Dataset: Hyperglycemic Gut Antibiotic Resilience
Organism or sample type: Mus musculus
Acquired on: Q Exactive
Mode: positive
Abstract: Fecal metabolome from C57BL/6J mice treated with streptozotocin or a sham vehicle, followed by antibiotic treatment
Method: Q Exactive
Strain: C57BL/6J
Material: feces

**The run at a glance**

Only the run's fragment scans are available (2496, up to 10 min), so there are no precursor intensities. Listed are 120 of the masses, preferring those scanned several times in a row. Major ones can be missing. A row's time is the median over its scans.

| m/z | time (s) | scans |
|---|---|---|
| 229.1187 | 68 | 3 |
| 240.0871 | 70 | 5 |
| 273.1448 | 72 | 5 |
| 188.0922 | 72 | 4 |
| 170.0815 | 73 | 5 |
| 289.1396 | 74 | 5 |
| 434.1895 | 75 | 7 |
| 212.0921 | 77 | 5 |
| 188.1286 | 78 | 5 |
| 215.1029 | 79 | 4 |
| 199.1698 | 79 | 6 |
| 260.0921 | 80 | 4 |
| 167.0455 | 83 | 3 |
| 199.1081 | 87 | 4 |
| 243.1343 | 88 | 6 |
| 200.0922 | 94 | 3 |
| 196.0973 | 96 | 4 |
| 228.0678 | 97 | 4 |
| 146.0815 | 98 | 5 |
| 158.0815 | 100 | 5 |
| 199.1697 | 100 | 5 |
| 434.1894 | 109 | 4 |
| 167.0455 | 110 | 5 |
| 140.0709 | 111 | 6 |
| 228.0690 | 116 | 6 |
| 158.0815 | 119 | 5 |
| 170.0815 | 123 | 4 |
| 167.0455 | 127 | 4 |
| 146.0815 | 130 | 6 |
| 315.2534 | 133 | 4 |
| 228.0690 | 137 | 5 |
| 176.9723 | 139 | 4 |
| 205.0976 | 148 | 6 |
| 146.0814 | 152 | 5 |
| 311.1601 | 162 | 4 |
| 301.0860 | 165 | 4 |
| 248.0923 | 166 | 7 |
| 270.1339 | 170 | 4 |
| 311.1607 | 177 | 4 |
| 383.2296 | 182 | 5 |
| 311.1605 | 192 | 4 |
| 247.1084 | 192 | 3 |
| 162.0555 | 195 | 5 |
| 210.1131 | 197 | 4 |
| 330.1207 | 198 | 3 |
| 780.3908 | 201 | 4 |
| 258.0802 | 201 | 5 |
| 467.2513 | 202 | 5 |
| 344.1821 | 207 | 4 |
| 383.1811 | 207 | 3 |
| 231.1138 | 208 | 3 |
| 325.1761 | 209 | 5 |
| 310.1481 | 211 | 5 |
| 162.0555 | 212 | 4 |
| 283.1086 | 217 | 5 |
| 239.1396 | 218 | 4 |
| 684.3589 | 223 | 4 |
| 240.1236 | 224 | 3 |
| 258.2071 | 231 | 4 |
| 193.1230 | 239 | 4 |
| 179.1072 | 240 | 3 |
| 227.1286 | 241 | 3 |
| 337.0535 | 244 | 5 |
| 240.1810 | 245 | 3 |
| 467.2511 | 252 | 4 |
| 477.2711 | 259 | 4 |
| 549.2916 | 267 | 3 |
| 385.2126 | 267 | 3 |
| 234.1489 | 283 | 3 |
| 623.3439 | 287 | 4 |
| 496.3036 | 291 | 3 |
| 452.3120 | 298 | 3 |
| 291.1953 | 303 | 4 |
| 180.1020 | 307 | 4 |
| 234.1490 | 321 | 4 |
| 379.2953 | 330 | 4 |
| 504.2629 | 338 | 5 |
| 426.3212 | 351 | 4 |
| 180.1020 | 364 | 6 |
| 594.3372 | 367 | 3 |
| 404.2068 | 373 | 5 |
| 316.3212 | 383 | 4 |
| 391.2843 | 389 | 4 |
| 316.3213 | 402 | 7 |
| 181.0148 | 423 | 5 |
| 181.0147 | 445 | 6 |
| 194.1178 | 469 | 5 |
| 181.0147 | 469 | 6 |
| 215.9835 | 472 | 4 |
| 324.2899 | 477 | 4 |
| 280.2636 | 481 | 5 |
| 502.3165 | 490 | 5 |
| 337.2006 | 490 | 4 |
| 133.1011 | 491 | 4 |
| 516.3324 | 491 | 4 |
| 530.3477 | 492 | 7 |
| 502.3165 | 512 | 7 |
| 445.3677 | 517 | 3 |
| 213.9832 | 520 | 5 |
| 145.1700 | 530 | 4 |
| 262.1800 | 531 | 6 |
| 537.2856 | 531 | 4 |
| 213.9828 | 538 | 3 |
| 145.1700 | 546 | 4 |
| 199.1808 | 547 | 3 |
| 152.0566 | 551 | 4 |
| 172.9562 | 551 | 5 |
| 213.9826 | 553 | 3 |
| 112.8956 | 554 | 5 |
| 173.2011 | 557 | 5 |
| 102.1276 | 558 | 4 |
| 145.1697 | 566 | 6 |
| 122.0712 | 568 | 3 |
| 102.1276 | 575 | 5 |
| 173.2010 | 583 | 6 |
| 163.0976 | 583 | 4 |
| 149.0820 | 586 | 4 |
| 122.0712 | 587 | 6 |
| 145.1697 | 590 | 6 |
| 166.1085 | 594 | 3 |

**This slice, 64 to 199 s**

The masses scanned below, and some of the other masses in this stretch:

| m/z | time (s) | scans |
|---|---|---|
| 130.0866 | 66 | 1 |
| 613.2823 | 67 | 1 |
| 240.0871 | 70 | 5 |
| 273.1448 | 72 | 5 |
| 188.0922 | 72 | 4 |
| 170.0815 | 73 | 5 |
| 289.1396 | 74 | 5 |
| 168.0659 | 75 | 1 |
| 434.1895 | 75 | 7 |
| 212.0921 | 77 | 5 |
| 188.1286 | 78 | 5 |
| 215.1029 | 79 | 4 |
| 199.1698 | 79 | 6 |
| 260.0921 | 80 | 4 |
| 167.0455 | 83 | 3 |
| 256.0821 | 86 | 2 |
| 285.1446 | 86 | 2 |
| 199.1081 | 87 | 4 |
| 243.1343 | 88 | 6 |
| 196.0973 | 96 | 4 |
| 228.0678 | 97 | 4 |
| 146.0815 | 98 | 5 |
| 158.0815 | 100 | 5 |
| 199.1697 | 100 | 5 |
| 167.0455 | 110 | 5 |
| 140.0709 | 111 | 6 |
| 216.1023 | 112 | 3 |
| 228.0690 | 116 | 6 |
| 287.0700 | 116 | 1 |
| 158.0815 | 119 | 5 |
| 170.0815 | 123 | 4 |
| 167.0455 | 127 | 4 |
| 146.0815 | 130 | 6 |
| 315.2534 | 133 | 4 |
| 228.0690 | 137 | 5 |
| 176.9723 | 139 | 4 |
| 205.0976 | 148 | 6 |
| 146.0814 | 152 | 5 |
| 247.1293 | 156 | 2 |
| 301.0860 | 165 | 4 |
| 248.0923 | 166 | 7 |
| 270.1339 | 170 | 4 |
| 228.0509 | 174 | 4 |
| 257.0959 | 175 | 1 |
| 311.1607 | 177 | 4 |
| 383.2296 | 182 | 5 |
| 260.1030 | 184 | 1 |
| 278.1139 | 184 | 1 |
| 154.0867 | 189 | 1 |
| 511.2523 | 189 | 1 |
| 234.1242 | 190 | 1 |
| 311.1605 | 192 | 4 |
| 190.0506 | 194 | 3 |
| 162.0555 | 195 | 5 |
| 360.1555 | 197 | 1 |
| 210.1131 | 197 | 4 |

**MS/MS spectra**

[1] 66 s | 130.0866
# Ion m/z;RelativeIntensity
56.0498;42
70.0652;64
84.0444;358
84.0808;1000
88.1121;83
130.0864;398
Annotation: The ion is C6H12NO2+. Possibly formed in the source. Estimated probability 1.00.
Assigned peaks: 56.0498: C3H6N+ (loss of C3H6O2) | 70.0652: C4H8N+ (loss of C2H4O2) | 84.0444: C4H6NO+ (loss of C2H6O) | 84.0808: C5H10N+ (loss of CH2O2) | 130.0864: C6H12NO2+ precursor

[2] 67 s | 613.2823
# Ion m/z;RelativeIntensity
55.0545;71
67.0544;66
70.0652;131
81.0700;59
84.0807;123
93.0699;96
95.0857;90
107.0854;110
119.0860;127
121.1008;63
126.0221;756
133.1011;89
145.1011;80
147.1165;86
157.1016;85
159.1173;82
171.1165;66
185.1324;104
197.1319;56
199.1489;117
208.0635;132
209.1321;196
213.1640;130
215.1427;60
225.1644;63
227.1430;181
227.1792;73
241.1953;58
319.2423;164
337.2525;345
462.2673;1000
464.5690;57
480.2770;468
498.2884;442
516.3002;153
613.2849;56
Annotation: [M+NH4]+ of C26H45NO10S2; a weak lead is 3-Sulfocholyltaurine, CC(CCC(=O)NCCS(=O)(=O)O)C1CCC2C3C(O)CC4CC(OS(=O)(=O)O)CCC4(C)C3CC(O)C12C or something close to it. Estimated probability 0.52. Likely class: Steroids and steroid derivatives.
Chance of each structure for C26H45NO10S2 [M+NH4]+: 3-Sulfocholyltaurine, CC(CCC(=O)NCCS(=O)(=O)O)C1CCC2C3C(O)CC4CC(OS(=O)(=O)O)CCC4(C)C3CC(O)C12C, p=0.26 | CC(CCC(=O)NCCS(=O)(=O)O)C1CCC2C3C(OS(=O)(=O)O)CC4CC(O)CCC4(C)C3CC(O)C12C, p=0.16 | other, p=0.58
Assigned peaks: 55.0545: C4H7+ | 67.0544: C5H7+ | 70.0652: C4H8N+ | 81.0700: C6H9+ | 84.0807: C5H10N+ | 93.0699: C7H9+ | 95.0857: C7H11+ | 107.0854: C8H11+ | 119.0860: C9H11+ | 121.1008: C9H13+ | 126.0221: C2H8NO3S+ | 133.1011: C10H13+ | 145.1011: C11H13+ | 147.1165: C11H15+ | 157.1016: C12H13+ | 159.1173: C12H15+ | 171.1165: C13H15+ | 185.1324: C14H17+ | 197.1319: C15H17+ | 199.1489: C15H19+ | 208.0635: C7H14NO4S+ | 213.1640: C16H21+ | 215.1427: C15H19O+ | 225.1644: C17H21+ | 227.1430: C16H19O+ | 227.1792: C17H23+ | 241.1953: C18H25+ | 462.2673: C22H40NO9+ (loss of C4H9NOS2) | 516.3002: C26H46NO7S+ (loss of H3NO3S) | 613.2849: C26H49N2O10S2+ precursor

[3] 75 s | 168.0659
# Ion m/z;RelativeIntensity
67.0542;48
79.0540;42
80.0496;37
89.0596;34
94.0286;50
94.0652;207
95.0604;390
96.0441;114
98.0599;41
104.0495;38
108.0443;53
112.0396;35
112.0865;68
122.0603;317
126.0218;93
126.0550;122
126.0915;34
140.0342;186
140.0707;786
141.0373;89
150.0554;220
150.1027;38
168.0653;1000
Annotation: The ion is C8H10NO3+. Estimated probability 0.99.
Assigned peaks: 67.0542: C5H7+ (loss of C3H3NO3) | 79.0540: C6H7+ (loss of C2H3NO3) | 80.0496: C5H6N+ (loss of C3H4O3) | 94.0286: C5H4NO+ (loss of C3H6O2) | 94.0652: C6H8N+ (loss of C2H2O3) | 96.0441: C5H6NO+ (loss of C3H4O2) | 98.0599: C5H8NO+ (loss of C3H2O2) | 104.0495: C7H6N+ (loss of CH2O2 + H2O) | 108.0443: C6H6NO+ (loss of C2H4O2) | 112.0396: C5H6NO2+ (loss of C3H4O) | 122.0603: C7H8NO+ (loss of CH2O2) | 126.0550: C6H8NO2+ (loss of C2H2O) | 140.0342: C6H6NO3+ (loss of C2H4) | 140.0707: C7H10NO2+ (loss of CO) | 150.0554: C8H8NO2+ (loss of H2O) | 168.0653: C8H10NO3+ precursor

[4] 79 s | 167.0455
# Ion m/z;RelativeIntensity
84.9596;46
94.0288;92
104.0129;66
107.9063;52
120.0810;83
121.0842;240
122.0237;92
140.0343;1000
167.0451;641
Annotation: Likely formula C7H6N2O3 ([M+H]+, ion C7H7N2O3+). Estimated probability 0.97.
Chance of each structure for C7H6N2O3 [M+H]+: 6-carbamoylpyridine-2-carboxylic acid, NC(=O)c1cccc(C(=O)O)n1, p=0.14 | 2-carbamoylpyridine-4-carboxylic acid, NC(=O)c1cc(C(=O)O)ccn1, p=0.05 | other, p=0.81
Assigned peaks: 94.0288: C5H4NO+ (loss of C2H3NO2) | 122.0237: C6H4NO2+ (loss of CH3NO) | 140.0343: C6H6NO3+ (loss of HCN) | 167.0451: C7H7N2O3+ precursor

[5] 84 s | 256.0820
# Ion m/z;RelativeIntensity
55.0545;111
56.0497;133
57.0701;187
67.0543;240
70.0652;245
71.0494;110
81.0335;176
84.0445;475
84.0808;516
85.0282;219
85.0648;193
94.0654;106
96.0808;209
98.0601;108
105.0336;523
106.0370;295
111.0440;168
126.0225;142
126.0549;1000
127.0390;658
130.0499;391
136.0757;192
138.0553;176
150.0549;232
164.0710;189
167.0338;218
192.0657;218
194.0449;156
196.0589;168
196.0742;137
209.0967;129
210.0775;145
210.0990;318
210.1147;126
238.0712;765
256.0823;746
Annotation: The ion is C11H14NO6+. Estimated probability 1.00.
Assigned peaks: 55.0545: C4H7+ | 56.0497: C3H6N+ | 57.0701: C4H9+ (loss of C7H5NO6) | 67.0543: C5H7+ (loss of C6H7NO6) | 70.0652: C4H8N+ (loss of C7H6O6) | 71.0494: C4H7O+ (loss of C7H7NO5) | 81.0335: C5H5O+ (loss of C6H9NO5) | 84.0445: C4H6NO+ (loss of C7H8O5) | 84.0808: C5H10N+ (loss of C6H4O6) | 85.0282: C4H5O2+ (loss of C7H9NO4) | 85.0648: C5H9O+ (loss of C6H5NO5) | 94.0654: C6H8N+ (loss of C5H6O6) | 96.0808: C6H10N+ (loss of C5H4O6) | 98.0601: C5H8NO+ (loss of C6H6O5) | 105.0336: C7H5O+ (loss of C4H9NO5) | 111.0440: C6H7O2+ (loss of C5H7NO4) | 126.0549: C6H8NO2+ (loss of C5H6O4) | 127.0390: C6H7O3+ (loss of C5H7NO3) | 130.0499: C5H8NO3+ (loss of C6H6O3) | 136.0757: C8H10NO+ (loss of C3H4O5) | 138.0553: C7H8NO2+ (loss of C4H6O4) | 150.0549: C8H8NO2+ (loss of C3H6O4) | 164.0710: C9H10NO2+ (loss of C2H4O4) | 167.0338: C8H7O4+ (loss of C3H7NO2) | 192.0657: C10H10NO3+ (loss of CH2O2 + H2O) | 194.0449: C9H8NO4+ (loss of C2H6O2) | 238.0712: C11H12NO5+ (loss of H2O) | 256.0823: C11H14NO6+ precursor

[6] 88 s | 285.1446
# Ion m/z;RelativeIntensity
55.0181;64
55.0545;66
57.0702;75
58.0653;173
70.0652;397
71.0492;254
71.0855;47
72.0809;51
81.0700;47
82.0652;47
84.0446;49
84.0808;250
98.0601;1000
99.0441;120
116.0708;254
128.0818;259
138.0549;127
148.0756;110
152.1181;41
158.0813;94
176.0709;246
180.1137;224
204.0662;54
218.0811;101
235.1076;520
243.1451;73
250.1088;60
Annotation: Ion formula probably C13H21N2O5+. Another ion of the same compound would help confirm this. Estimated probability 0.70.
Assigned peaks: 55.0181: C3H3O+ | 55.0545: C4H7+ | 57.0702: C4H9+ | 58.0653: C3H8N+ | 70.0652: C4H8N+ | 71.0492: C4H7O+ | 71.0855: C5H11+ | 72.0809: C4H10N+ | 81.0700: C6H9+ | 82.0652: C5H8N+ | 84.0446: C4H6NO+ | 84.0808: C5H10N+ | 98.0601: C5H8NO+ (loss of C8H13NO4) | 99.0441: C5H7O2+ (loss of C8H14N2O3) | 116.0708: C5H10NO2+ (loss of C8H11NO3) | 138.0549: C7H8NO2+ (loss of C6H13NO3) | 148.0756: C9H10NO+ (loss of C4H11NO4) | 158.0813: C7H12NO3+ (loss of C6H9NO2) | 176.0709: C10H10NO2+ | 180.1137: C11H16O2+• | 204.0662: C11H10NO3+ | 218.0811: C12H12NO3+ | 235.1076: C12H15N2O3+ | 250.1088: C13H16NO4+ (loss of H2O + NH3)

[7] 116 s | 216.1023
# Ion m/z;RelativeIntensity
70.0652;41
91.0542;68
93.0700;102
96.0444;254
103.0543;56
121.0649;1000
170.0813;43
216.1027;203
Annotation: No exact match. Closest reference: FA 8:2;O amide of tyramine ([M+H-H2O]+ 258.1489), shifted by -42.0470 (-C3H6). Ion formula C13H14NO2+. The formula is firmer than the structure.
Assigned peaks: 91.0542: C7H7+ (loss of C6H7NO2) | 93.0700: C7H9+ (loss of C6H5NO2) | 96.0444: C5H6NO+ (loss of C8H8O) | 103.0543: C8H7+ (loss of C5H7NO2) | 121.0649: C8H9O+ (loss of C5H5NO) | 216.1027: C13H14NO2+ precursor

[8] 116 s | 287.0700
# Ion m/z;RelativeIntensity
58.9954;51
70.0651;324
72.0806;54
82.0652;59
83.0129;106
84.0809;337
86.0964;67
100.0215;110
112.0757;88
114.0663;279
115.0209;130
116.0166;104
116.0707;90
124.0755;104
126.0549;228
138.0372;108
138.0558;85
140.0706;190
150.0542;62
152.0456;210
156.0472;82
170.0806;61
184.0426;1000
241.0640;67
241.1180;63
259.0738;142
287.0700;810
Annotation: The ion is C11H15N2O5S+. Estimated probability 0.99.
Assigned peaks: 58.9954: C2H3S+ | 70.0651: C4H8N+ | 72.0806: C4H10N+ | 82.0652: C5H8N+ | 83.0129: C4H3O2+ | 84.0809: C5H10N+ | 86.0964: C5H12N+ | 100.0215: C4H6NS+ (loss of C7H9NO5) | 112.0757: C6H10NO+ (loss of C5H5NO4S) | 115.0209: C5H7OS+ (loss of C6H8N2O4) | 116.0166: C4H6NOS+ (loss of C7H9NO4) | 124.0755: C7H10NO+ (loss of C4H5NO4S) | 126.0549: C6H8NO2+ (loss of C5H7NO3S) | 138.0372: C7H8NS+ (loss of C4H7NO5) | 138.0558: C7H8NO2+ (loss of C4H7NO3S) | 140.0706: C7H10NO2+ (loss of C4H5NO3S) | 150.0542: C8H8NO2+ (loss of C3H7NO3S) | 156.0472: C7H10NOS+ (loss of C4H5NO4) | 170.0806: C8H12NO3+ (loss of C3H3NO2S) | 184.0426: C8H10NO2S+ (loss of C3H5NO3) | 241.0640: C10H13N2O3S+ (loss of CH2O2) | 259.0738: C10H15N2O4S+ (loss of CO) | 287.0700: C11H15N2O5S+ precursor

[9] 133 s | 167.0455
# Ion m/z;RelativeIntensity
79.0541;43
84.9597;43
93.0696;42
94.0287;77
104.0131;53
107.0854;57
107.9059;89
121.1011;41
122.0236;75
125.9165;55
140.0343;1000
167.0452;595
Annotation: Likely formula C7H6N2O3 ([M+H]+, ion C7H7N2O3+). Estimated probability 0.93.
Chance of each structure for C7H6N2O3 [M+H]+: 6-carbamoylpyridine-2-carboxylic acid, NC(=O)c1cccc(C(=O)O)n1, p=0.14 | 2-carbamoylpyridine-4-carboxylic acid, NC(=O)c1cc(C(=O)O)ccn1, p=0.05 | other, p=0.81
Assigned peaks: 79.0541: C6H7+ (loss of CN2O3) | 94.0287: C5H4NO+ (loss of C2H3NO2) | 122.0236: C6H4NO2+ (loss of CH3NO) | 140.0343: C6H6NO3+ (loss of HCN) | 167.0452: C7H7N2O3+ precursor

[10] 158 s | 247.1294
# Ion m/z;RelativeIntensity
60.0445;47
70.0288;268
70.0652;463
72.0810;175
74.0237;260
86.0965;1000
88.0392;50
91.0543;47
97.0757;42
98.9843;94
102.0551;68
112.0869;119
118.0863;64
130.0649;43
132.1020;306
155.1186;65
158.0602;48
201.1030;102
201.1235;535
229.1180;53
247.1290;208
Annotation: Likely formula C10H18N2O5 ([M+H]+, ion C10H19N2O5+). Estimated probability 0.94.
Chance of each structure for C10H18N2O5 [M+H]+: beta-Aspartylleucine, CC(C)CC(NC(=O)CC(N)C(=O)O)C(=O)O, p=0.43 | Asp-Ile, CCC(C)C(NC(=O)C(N)CC(=O)O)C(=O)O, p=0.03 | other, p=0.54
Assigned peaks: 60.0445: C2H6NO+ (loss of C8H13NO4) | 70.0288: C3H4NO+ (loss of C7H15NO4) | 70.0652: C4H8N+ (loss of C6H11NO5) | 72.0810: C4H10N+ (loss of C6H9NO5) | 74.0237: C2H4NO2+ (loss of C8H15NO3) | 86.0965: C5H12N+ (loss of C5H7NO5) | 88.0392: C3H6NO2+ (loss of C7H13NO3) | 91.0543: C7H7+ | 97.0757: C5H9N2+ (loss of C5H10O5) | 102.0551: C4H8NO2+ (loss of C6H11NO3) | 118.0863: C5H12NO2+ (loss of C5H7NO3) | 130.0649: C9H8N+ | 132.1020: C6H14NO2+ (loss of C4H5NO3) | 155.1186: C8H15N2O+ (loss of C2H4O4) | 158.0602: C10H8NO+ | 201.1235: C9H17N2O3+ (loss of CH2O2) | 229.1180: C10H17N2O4+ (loss of H2O) | 247.1290: C10H19N2O5+ precursor

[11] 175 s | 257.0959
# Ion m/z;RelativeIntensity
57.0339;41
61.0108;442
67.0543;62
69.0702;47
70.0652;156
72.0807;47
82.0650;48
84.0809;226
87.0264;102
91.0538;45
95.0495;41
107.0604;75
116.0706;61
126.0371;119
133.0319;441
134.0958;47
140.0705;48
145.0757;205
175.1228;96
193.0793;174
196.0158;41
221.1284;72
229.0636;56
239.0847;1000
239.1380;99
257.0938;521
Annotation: Likely formula C11H16N2O3S ([M+H]+, ion C11H17N2O3S+). Estimated probability 0.94.
Assigned peaks: 57.0339: C3H5O+ | 61.0108: C2H5S+ (loss of C9H12N2O3) | 67.0543: C5H7+ (loss of C6H10N2O3S) | 69.0702: C5H9+ (loss of C6H8N2O3S) | 70.0652: C4H8N+ (loss of C7H9NO3S) | 72.0807: C4H10N+ (loss of C7H7NO3S) | 82.0650: C5H8N+ (loss of C6H9NO3S) | 84.0809: C5H10N+ (loss of C6H7NO3S) | 87.0264: C4H7S+ (loss of C7H10N2O3) | 91.0538: C7H7+ (loss of C4H10N2O3S) | 95.0495: C6H7O+ (loss of C5H10N2O2S) | 107.0604: C6H7N2+ (loss of C5H10O3S) | 116.0706: C5H10NO2+ (loss of C6H7NOS) | 126.0371: C6H8NS+ (loss of C5H9NO3) | 133.0319: C5H9O2S+ (loss of C6H8N2O) | 134.0958: C9H12N+ (loss of C2H5NO3S) | 140.0705: C7H10NO2+ (loss of C4H7NOS) | 145.0757: C9H9N2+ | 175.1228: C11H15N2+ (loss of H2O3S) | 193.0793: C10H13N2S+ (loss of CH2O2 + H2O) | 229.0636: C9H13N2O3S+ (loss of C2H4) | 239.0847: C11H15N2O2S+ (loss of H2O) | 257.0938: C11H17N2O3S+ precursor

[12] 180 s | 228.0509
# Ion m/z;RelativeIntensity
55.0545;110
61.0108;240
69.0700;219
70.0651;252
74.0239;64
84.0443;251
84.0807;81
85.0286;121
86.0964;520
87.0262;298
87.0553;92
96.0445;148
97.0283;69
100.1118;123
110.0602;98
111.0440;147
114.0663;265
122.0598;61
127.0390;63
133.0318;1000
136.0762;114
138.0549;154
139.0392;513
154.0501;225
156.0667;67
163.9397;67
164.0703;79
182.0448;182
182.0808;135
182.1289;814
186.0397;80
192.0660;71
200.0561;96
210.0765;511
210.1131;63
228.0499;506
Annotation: Ion formula probably C9H10NO6+. A better scan would help confirm this.

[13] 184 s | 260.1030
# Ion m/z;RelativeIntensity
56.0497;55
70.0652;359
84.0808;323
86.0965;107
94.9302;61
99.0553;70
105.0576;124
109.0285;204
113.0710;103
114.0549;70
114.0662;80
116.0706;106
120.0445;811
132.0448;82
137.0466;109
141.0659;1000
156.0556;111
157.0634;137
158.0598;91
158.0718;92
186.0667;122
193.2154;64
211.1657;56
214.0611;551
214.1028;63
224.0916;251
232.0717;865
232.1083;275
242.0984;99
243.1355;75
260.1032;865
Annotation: The ion is C13H14N3O3+. Another ion of the same compound would help confirm this. Estimated probability 0.97.
Assigned peaks: 56.0497: C3H6N+ | 70.0652: C4H8N+ (loss of C9H6N2O3) | 84.0808: C5H10N+ (loss of C8H4N2O3) | 99.0553: C4H7N2O+ (loss of C9H7NO2) | 105.0576: C7H7N+• | 109.0285: C6H5O2+ (loss of C7H9N3O) | 113.0710: C5H9N2O+ (loss of C8H5NO2) | 114.0549: C5H8NO2+ (loss of C8H6N2O) | 114.0662: C4H8N3O+ (loss of C9H6O2) | 116.0706: C5H10NO2+ (loss of C8H4N2O) | 120.0445: C7H6NO+ (loss of C6H8N2O2) | 132.0448: C8H6NO+ (loss of C5H8N2O2) | 137.0466: C7H7NO2+• | 141.0659: C6H9N2O2+ (loss of C7H5NO) | 156.0556: C9H6N3+ (loss of C4H8O3) | 157.0634: C9H7N3+• | 158.0598: C10H8NO+ (loss of C3H6N2O2) | 158.0718: C9H8N3+ (loss of C4H6O3) | 186.0667: C10H8N3O+ (loss of C3H6O2) | 214.0611: C11H8N3O2+ (loss of C2H6O) | 232.0717: C11H10N3O3+ (loss of C2H4) | 232.1083: C12H14N3O2+ (loss of CO) | 260.1032: C13H14N3O3+ precursor

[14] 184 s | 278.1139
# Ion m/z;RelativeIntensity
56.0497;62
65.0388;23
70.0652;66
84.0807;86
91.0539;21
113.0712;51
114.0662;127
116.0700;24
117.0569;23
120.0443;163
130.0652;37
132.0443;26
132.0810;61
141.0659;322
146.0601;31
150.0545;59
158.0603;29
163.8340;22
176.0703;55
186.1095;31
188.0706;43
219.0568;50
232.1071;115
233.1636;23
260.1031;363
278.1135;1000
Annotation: The ion is C13H16N3O4+. Estimated probability 1.00.
Assigned peaks: 56.0497: C3H6N+ | 65.0388: C5H5+ | 70.0652: C4H8N+ | 84.0807: C5H10N+ (loss of C8H6N2O4) | 91.0539: C7H7+ (loss of C6H9N3O4) | 113.0712: C5H9N2O+ (loss of C8H7NO3) | 114.0662: C4H8N3O+ (loss of C9H8O3) | 120.0443: C7H6NO+ (loss of C6H10N2O3) | 130.0652: C9H8N+ (loss of C4H8N2O4) | 132.0443: C8H6NO+ (loss of C5H10N2O3) | 132.0810: C9H10N+ (loss of C4H6N2O4) | 141.0659: C6H9N2O2+ (loss of C7H7NO2) | 146.0601: C9H8NO+ (loss of C4H8N2O3) | 150.0545: C8H8NO2+ (loss of C5H8N2O2) | 158.0603: C10H8NO+ (loss of C3H8N2O3) | 176.0703: C10H10NO2+ (loss of C3H6N2O2) | 188.0706: C11H10NO2+ (loss of C2H6N2O2) | 232.1071: C12H14N3O2+ (loss of CH2O2) | 260.1031: C13H14N3O3+ (loss of H2O) | 278.1135: C13H16N3O4+ precursor

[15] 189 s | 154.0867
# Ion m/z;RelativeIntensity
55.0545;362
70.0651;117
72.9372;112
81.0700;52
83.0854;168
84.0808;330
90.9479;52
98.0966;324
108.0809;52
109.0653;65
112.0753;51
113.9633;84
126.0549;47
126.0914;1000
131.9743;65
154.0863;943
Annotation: The ion is C8H12NO2+. Estimated probability 1.00.
Assigned peaks: 55.0545: C4H7+ (loss of C4H5NO2) | 70.0651: C4H8N+ (loss of C4H4O2) | 81.0700: C6H9+ (loss of C2H3NO2) | 83.0854: C6H11+ (loss of C2HNO2) | 84.0808: C5H10N+ (loss of C3H2O2) | 98.0966: C6H12N+ (loss of C2O2) | 108.0809: C7H10N+ (loss of CH2O2) | 109.0653: C7H9O+ (loss of CH3NO) | 112.0753: C6H10NO+ (loss of C2H2O) | 126.0549: C6H8NO2+ (loss of C2H4) | 126.0914: C7H12NO+ (loss of CO) | 154.0863: C8H12NO2+ precursor

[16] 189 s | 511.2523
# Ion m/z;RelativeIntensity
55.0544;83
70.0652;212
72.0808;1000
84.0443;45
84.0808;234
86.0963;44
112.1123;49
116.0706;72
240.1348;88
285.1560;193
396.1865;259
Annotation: Fragments with one fitting formula: 116.0706 C5H10NO2+, 84.0808 C5H10N+, 72.0808 C4H10N+, 70.0652 C4H8N+, 55.0544 C4H7+.

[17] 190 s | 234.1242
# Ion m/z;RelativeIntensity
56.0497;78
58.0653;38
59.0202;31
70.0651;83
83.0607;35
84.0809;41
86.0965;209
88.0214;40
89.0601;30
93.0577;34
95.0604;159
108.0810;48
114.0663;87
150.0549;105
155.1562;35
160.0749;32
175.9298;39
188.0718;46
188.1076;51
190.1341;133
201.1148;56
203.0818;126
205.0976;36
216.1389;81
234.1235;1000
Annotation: Ion formula probably C12H16N3O2+. The call may need more than this one scan. Estimated probability 0.71.
Assigned peaks: 56.0497: C3H6N+ (loss of C9H10N2O2) | 58.0653: C3H8N+ (loss of C9H8N2O2) | 70.0651: C4H8N+ (loss of C8H8N2O2) | 83.0607: C4H7N2+ (loss of C8H9NO2) | 84.0809: C5H10N+ (loss of C7H6N2O2) | 86.0965: C5H12N+ (loss of C7H4N2O2) | 93.0577: C6H7N+• | 95.0604: C5H7N2+ (loss of C7H9NO2) | 108.0810: C7H10N+ (loss of C5H6N2O2) | 114.0663: C4H8N3O+ (loss of C8H8O) | 150.0549: C8H8NO2+ (loss of C4H8N2) | 160.0749: C10H10NO+ (loss of C2H6N2O) | 190.1341: C11H16N3+ (loss of CO2) | 203.0818: C11H11N2O2+ (loss of CH5N) | 205.0976: C11H13N2O2+ (loss of CH3N) | 234.1235: C12H16N3O2+ precursor

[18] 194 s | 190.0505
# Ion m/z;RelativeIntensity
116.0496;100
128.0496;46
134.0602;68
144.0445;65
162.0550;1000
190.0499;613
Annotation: The ion is C10H8NO3+. Estimated probability 1.00.
Assigned peaks: 116.0496: C8H6N+ (loss of C2H2O3) | 128.0496: C9H6N+ (loss of CH2O3) | 134.0602: C8H8NO+ (loss of C2O2) | 144.0445: C9H6NO+ (loss of CH2O2) | 162.0550: C9H8NO2+ (loss of CO) | 190.0499: C10H8NO3+ precursor

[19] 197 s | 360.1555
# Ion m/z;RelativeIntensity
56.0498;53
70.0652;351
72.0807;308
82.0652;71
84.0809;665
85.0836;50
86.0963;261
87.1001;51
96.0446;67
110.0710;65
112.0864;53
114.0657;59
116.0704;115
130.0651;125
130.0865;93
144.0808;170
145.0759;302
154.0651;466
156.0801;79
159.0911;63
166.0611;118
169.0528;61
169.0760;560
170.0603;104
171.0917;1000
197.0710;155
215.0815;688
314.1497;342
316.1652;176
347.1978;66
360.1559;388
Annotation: Likely formula C18H21N3O5 ([M+H]+, ion C18H22N3O5+). Estimated probability 0.91.
Chance of each structure for C18H21N3O5 [M+H]+: CC(C)C(NC(=O)C1Cc2c([nH]c3ccccc23)C(C(=O)O)N1)C(=O)O (in silico), p=0.10 | other, p=0.90
Assigned peaks: 56.0498: C3H6N+ | 70.0652: C4H8N+ | 72.0807: C4H10N+ | 82.0652: C5H8N+ | 84.0809: C5H10N+ | 86.0963: C5H12N+ | 96.0446: C5H6NO+ | 110.0710: C5H8N3+ | 112.0864: C5H10N3+ | 114.0657: C4H8N3O+ | 116.0704: C5H10NO2+ | 130.0651: C9H8N+ | 130.0865: C6H12NO2+ | 144.0808: C10H10N+ | 145.0759: C9H9N2+ | 154.0651: C11H8N+ | 156.0801: C11H10N+ | 159.0911: C10H11N2+ | 166.0611: C7H8N3O2+ (loss of C11H14O3) | 169.0760: C11H9N2+ (loss of C7H13NO5) | 170.0603: C11H8NO+ (loss of C7H14N2O4) | 171.0917: C11H11N2+ (loss of C7H11NO5) | 197.0710: C12H9N2O+ (loss of C6H13NO4) | 215.0815: C12H11N2O2+ (loss of C6H11NO3) | 314.1497: C17H20N3O3+ (loss of CH2O2) | 316.1652: C17H22N3O3+ (loss of CO2) | 360.1559: C18H22N3O5+ precursor

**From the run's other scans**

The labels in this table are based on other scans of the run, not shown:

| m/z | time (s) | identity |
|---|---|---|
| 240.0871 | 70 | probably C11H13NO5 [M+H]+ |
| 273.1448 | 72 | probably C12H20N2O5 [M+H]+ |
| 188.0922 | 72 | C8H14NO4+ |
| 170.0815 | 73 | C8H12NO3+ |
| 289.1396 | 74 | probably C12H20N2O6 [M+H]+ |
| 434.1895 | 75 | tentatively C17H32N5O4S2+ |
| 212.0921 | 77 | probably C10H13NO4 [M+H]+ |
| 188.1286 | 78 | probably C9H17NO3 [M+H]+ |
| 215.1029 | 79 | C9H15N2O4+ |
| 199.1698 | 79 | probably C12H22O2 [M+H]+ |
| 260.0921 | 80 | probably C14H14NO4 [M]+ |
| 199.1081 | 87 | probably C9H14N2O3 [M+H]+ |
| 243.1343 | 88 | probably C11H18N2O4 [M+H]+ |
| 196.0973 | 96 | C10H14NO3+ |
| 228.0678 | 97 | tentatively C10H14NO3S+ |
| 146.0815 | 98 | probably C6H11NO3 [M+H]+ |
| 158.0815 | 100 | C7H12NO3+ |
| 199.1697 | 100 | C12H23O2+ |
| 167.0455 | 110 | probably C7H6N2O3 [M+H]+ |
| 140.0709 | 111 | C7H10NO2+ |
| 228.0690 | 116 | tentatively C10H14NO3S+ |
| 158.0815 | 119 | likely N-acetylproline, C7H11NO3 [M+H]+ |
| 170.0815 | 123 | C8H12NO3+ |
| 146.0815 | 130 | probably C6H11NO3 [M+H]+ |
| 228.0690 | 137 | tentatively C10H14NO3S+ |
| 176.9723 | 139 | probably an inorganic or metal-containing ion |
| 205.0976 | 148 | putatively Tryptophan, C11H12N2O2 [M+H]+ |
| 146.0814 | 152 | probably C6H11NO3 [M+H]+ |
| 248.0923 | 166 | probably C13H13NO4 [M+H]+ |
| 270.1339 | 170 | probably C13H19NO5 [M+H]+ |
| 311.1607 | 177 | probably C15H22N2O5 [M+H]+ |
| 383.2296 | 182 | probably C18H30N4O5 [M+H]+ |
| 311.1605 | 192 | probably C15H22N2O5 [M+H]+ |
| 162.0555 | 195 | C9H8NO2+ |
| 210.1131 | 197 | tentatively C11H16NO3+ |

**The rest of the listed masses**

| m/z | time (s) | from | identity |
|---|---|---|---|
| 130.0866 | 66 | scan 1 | C6H12NO2+ |
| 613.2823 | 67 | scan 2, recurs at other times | tentatively 3-Sulfocholyltaurine or an isomer, C26H45NO10S2 [M+NH4]+ (perhaps background, or a peak's tail) |
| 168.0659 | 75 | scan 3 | C8H10NO3+ |
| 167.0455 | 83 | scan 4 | probably C7H6N2O3 [M+H]+ |
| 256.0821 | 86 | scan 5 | C11H14NO6+ |
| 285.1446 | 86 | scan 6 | tentatively C13H21N2O5+ |
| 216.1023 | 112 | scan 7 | C13H14NO2+ |
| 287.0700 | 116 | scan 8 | C11H15N2O5S+ |
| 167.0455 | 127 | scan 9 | probably C7H6N2O3 [M+H]+ |
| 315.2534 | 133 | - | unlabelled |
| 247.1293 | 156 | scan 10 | probably C10H18N2O5 [M+H]+ |
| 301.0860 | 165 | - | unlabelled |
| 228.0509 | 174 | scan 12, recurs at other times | tentatively C9H10NO6+ (perhaps background, or a peak's tail) |
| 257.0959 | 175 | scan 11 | probably C11H16N2O3S [M+H]+ |
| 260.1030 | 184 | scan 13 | probably C13H14N3O3+ |
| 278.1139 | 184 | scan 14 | C13H16N3O4+ |
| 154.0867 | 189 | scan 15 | C8H12NO2+ |
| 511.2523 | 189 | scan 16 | unlabelled |
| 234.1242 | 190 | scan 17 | tentatively C12H16N3O2+ |
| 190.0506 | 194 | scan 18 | C10H8NO3+ |
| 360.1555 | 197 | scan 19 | probably C18H21N3O5 [M+H]+ |